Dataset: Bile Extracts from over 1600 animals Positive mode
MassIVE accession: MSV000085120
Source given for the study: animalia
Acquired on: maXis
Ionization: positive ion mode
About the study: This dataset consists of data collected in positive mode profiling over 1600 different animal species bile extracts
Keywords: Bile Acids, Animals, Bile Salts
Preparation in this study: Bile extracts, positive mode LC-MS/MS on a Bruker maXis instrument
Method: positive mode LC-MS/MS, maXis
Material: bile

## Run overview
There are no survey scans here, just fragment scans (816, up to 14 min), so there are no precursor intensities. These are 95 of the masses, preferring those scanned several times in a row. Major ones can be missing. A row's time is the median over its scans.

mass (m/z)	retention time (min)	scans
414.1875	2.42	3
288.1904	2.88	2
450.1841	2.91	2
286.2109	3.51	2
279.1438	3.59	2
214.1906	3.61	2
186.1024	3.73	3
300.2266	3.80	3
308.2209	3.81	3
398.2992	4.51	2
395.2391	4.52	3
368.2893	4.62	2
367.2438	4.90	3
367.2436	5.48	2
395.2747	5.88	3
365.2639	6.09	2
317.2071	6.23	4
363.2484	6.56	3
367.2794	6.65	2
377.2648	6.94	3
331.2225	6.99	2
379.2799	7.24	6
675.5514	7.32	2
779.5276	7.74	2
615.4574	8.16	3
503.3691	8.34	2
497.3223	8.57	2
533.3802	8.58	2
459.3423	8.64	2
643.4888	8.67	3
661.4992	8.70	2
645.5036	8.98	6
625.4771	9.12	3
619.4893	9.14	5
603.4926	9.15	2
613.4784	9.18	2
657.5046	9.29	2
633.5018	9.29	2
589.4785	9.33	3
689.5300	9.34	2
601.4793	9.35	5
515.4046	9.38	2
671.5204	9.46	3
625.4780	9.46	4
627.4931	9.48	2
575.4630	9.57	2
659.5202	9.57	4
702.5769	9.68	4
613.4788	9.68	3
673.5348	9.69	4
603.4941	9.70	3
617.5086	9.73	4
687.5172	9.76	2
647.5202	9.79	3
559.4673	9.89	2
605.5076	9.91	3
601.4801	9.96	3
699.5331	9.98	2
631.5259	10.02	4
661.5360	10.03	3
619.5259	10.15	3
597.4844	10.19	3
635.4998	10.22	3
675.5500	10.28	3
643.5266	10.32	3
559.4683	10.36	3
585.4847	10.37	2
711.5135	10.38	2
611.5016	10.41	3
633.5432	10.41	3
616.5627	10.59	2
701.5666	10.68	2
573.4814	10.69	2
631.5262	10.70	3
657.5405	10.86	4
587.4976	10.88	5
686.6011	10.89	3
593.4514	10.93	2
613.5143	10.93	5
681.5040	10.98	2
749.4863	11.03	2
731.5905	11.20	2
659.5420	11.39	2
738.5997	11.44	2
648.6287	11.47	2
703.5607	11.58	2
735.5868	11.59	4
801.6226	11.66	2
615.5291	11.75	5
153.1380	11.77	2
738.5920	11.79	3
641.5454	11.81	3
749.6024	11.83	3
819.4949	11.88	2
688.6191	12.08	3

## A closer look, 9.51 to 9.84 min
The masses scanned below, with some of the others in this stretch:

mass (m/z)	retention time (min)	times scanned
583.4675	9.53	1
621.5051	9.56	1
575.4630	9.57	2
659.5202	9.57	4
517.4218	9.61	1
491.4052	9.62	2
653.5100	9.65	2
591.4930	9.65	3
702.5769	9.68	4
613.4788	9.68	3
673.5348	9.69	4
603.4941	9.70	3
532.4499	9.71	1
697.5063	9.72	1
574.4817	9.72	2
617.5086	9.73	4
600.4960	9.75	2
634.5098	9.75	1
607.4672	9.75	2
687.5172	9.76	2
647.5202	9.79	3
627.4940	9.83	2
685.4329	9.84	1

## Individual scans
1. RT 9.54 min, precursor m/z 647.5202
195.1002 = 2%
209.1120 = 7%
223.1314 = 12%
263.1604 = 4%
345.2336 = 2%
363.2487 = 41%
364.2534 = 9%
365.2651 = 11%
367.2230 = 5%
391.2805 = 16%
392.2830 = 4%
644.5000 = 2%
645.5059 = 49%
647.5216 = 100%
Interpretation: Tentative composition C38H72NaO6+. Another ion of the same compound would help confirm this.
Fragment ions: 263.1604 = C14H24NaO3+; 363.2487 = C20H36NaO4+; 391.2805 = C22H40NaO4+; 647.5216 = C38H72NaO6+ (precursor)

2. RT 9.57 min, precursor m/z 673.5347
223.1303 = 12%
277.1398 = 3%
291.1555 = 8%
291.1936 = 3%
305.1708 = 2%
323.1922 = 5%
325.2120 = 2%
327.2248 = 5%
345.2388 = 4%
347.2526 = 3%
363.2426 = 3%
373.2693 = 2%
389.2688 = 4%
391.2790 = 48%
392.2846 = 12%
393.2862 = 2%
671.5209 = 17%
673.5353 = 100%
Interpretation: Tentative formulas, best first: C37H73N2O8+, score 0.09.

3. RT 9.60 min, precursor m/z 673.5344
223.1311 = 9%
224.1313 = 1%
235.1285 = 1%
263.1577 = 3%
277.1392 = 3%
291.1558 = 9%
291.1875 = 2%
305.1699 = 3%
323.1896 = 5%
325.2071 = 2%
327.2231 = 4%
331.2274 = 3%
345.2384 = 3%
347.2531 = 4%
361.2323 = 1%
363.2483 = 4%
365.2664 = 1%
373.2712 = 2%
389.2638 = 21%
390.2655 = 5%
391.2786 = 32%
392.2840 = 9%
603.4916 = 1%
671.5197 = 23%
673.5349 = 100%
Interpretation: Tentative composition C40H74NaO6+. A better scan would help confirm this.
Fragment ions: 235.1285 = C12H20NaO3+; 277.1392 = C14H22NaO4+; 305.1699 = C16H26NaO4+; 331.2274 = C21H31O3+; 347.2531 = C20H36NaO3+; 361.2323 = C20H34NaO4+; 363.2483 = C20H36NaO4+; 373.2712 = C22H38NaO3+; 389.2638 = C22H38NaO4+; 391.2786 = C22H40NaO4+; 673.5349 = C40H74NaO6+ (precursor)

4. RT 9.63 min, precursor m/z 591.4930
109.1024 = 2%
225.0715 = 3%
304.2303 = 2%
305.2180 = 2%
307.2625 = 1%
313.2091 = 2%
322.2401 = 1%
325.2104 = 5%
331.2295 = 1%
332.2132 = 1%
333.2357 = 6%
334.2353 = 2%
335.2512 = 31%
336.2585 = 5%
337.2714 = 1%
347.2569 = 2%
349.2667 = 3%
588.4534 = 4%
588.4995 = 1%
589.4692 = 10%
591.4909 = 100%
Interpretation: Tentative composition C37H67O5+. A better scan would help confirm this.

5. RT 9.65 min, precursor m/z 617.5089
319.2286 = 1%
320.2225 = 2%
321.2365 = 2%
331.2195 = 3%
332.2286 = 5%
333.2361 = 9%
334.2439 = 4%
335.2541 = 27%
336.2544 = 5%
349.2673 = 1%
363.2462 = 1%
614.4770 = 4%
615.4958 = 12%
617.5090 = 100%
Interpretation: Tentative composition C37H70NaO5+.

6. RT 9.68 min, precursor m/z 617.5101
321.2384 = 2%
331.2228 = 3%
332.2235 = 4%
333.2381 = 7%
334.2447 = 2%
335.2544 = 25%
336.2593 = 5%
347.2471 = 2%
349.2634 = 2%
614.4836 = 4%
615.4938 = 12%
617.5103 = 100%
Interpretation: Tentative composition C37H70NaO5+.
Fragment ions: 321.2384 = C18H34NaO3+; 331.2228 = C19H32NaO3+; 333.2381 = C19H34NaO3+; 617.5103 = C37H70NaO5+ (precursor)

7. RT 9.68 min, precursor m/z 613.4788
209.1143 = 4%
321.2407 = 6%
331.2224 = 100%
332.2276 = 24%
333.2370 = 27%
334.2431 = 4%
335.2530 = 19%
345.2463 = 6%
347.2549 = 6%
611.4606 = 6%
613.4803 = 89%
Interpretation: Tentative formulas, best first: C34H65N2O7+, score 0.13.

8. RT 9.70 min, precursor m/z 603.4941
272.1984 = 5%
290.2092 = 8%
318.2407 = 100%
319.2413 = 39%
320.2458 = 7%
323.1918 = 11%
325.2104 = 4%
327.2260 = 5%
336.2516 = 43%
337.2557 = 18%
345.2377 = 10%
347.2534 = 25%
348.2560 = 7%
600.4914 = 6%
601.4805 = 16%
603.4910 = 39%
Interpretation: Tentative formulas, best first: C33H67N2O7+, score 0.09.

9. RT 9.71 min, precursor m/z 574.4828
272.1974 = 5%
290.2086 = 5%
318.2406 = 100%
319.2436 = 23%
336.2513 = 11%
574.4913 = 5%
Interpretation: Tentative composition C36H64NO4+.
Fragment ions: 290.2086 = C18H28NO2+; 318.2406 = C20H32NO2+; 336.2513 = C20H34NO3+

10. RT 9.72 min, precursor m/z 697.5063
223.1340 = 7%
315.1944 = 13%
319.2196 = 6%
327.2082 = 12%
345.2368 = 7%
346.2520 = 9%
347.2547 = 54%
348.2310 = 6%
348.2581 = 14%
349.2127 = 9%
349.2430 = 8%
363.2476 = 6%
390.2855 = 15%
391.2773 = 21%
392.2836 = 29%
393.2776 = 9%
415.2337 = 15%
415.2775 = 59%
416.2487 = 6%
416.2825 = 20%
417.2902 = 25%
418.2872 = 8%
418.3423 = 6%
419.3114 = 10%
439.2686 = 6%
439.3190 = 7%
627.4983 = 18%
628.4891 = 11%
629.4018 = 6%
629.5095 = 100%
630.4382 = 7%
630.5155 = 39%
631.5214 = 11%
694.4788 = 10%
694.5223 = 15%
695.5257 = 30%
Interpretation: Tentative composition C42H70N2O4P+. Another ion of the same compound would help confirm this.
Fragment ions: 439.2686 = C23H40N2O4P+; 628.4891 = C39H67NO3P+; 629.5095 = C40H70O3P+

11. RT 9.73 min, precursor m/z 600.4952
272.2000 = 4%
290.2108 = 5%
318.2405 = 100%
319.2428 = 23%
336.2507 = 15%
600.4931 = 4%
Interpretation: Tentative composition C38H66NO4+.
Fragment ions: 272.2000 = C18H26NO+; 290.2108 = C18H28NO2+; 318.2405 = C20H32NO2+; 336.2507 = C20H34NO3+; 600.4931 = C38H66NO4+ (precursor)

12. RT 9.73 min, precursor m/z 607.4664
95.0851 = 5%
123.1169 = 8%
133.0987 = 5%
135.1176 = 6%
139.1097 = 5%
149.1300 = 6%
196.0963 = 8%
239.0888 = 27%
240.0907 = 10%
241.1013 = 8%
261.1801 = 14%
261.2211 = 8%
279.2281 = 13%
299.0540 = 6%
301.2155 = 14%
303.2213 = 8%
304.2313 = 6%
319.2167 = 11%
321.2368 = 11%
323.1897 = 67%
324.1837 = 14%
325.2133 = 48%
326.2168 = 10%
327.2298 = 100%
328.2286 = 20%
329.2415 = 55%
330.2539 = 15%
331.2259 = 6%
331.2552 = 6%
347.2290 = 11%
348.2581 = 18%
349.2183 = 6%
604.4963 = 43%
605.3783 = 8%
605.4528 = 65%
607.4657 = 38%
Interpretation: Likely formula C38H64O4 ([M+Na]+, ion C38H64NaO4+). A better scan would help confirm this.
Possible structures for C38H64O4 [M+Na]+ (probability): CCC=CCC=CCC=CCC=CCC=CCCCC(=O)OC(CCCCCC)CCCCCCCCCCC(=O)O (0.05); CCC=CCC=CCC=CCC=CCC=CCCCC(=O)OC(CCCCCCCCC)CCCCCCCC(=O)O (0.05); CCC=CCC=CCC=CCC=CCC=CCCCC(=O)OC(CCCCCCCCCCCCCCC)CC(=O)O (0.04); CCC=CCC=CCC=CCC=CCC=CCCCC(=O)OC(CCCCCCCCCCC)CCCCCC(=O)O (0.03); CCC=CCC=CCC=CCC=CCC=CCCCC(=O)OC(CCCCCCCCCC)CCCCCCC(=O)O (0.03); none of these (0.80)
Fragment ions: 95.0851 = C7H11+; 123.1169 = C9H15+; 135.1176 = C10H15+; 139.1097 = C7H16NaO+; 261.1801 = C15H26NaO2+; 261.2211 = C18H29O+; 279.2281 = C16H32NaO2+; 321.2368 = C18H34NaO3+; 329.2415 = C20H34NaO2+; 607.4657 = C38H64NaO4+ (precursor)

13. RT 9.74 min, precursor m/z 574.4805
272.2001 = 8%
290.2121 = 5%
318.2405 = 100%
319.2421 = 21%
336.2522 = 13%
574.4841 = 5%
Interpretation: Tentative composition C36H64NO4+.
Fragment ions: 272.2001 = C18H26NO+; 290.2121 = C18H28NO2+; 318.2405 = C20H32NO2+; 336.2522 = C20H34NO3+

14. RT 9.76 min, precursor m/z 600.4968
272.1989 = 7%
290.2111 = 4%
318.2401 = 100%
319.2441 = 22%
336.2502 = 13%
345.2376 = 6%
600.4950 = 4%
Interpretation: Tentative composition C38H66NO4+.
Fragment ions: 272.1989 = C18H26NO+; 290.2111 = C18H28NO2+; 318.2401 = C20H32NO2+; 336.2502 = C20H34NO3+; 600.4950 = C38H66NO4+ (precursor)

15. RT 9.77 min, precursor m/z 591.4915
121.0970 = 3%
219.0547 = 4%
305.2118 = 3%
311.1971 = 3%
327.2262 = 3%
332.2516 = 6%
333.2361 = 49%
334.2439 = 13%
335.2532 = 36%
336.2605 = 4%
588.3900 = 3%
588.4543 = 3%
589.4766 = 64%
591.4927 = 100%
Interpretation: Tentative composition C37H67O5+. A better scan would help confirm this. Some main peaks are unassigned, so the spectrum may be mixed.

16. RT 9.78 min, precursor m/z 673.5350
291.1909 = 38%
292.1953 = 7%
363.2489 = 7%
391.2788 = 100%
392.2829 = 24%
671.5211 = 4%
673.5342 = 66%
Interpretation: Tentative composition C40H74NaO6+.
Fragment ions: 291.1909 = C16H28NaO3+; 391.2788 = C22H40NaO4+; 673.5342 = C40H74NaO6+ (precursor)

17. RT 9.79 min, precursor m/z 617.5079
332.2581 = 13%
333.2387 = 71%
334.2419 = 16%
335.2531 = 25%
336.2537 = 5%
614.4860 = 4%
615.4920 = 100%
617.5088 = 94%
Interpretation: Tentative composition C37H70NaO5+.

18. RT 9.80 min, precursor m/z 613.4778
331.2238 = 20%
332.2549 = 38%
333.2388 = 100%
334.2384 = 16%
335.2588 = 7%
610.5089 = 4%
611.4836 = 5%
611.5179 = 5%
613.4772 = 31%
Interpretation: Tentative composition C39H65O5+.
Fragment ions: 331.2238 = C21H31O3+; 333.2388 = C21H33O3+; 335.2588 = C21H35O3+; 613.4772 = C39H65O5+ (precursor)

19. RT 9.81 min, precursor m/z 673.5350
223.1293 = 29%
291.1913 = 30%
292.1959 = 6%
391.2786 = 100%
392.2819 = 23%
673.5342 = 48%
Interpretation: Tentative composition C40H74NaO6+.
Fragment ions: 223.1293 = C11H20NaO3+; 291.1913 = C16H28NaO3+; 391.2786 = C22H40NaO4+; 673.5342 = C40H74NaO6+ (precursor)

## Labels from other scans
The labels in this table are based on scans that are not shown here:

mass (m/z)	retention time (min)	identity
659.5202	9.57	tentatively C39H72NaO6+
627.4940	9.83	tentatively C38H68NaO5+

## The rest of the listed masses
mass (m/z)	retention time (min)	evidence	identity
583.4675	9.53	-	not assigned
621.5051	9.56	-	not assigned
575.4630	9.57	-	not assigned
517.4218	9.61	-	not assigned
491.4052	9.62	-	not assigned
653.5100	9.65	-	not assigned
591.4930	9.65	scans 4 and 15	tentatively C37H67O5+
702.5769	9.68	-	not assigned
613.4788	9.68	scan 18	tentatively C39H65O5+
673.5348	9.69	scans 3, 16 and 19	tentatively C40H74NaO6+
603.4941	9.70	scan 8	not assigned
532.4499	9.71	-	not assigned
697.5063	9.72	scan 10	tentatively C42H70N2O4P+
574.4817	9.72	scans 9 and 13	tentatively C36H64NO4+
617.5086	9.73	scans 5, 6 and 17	tentatively C37H70NaO5+
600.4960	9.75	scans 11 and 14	tentatively C38H66NO4+
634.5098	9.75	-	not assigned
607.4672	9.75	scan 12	probably C38H64O4 [M+Na]+
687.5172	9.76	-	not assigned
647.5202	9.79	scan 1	tentatively C38H72NaO6+
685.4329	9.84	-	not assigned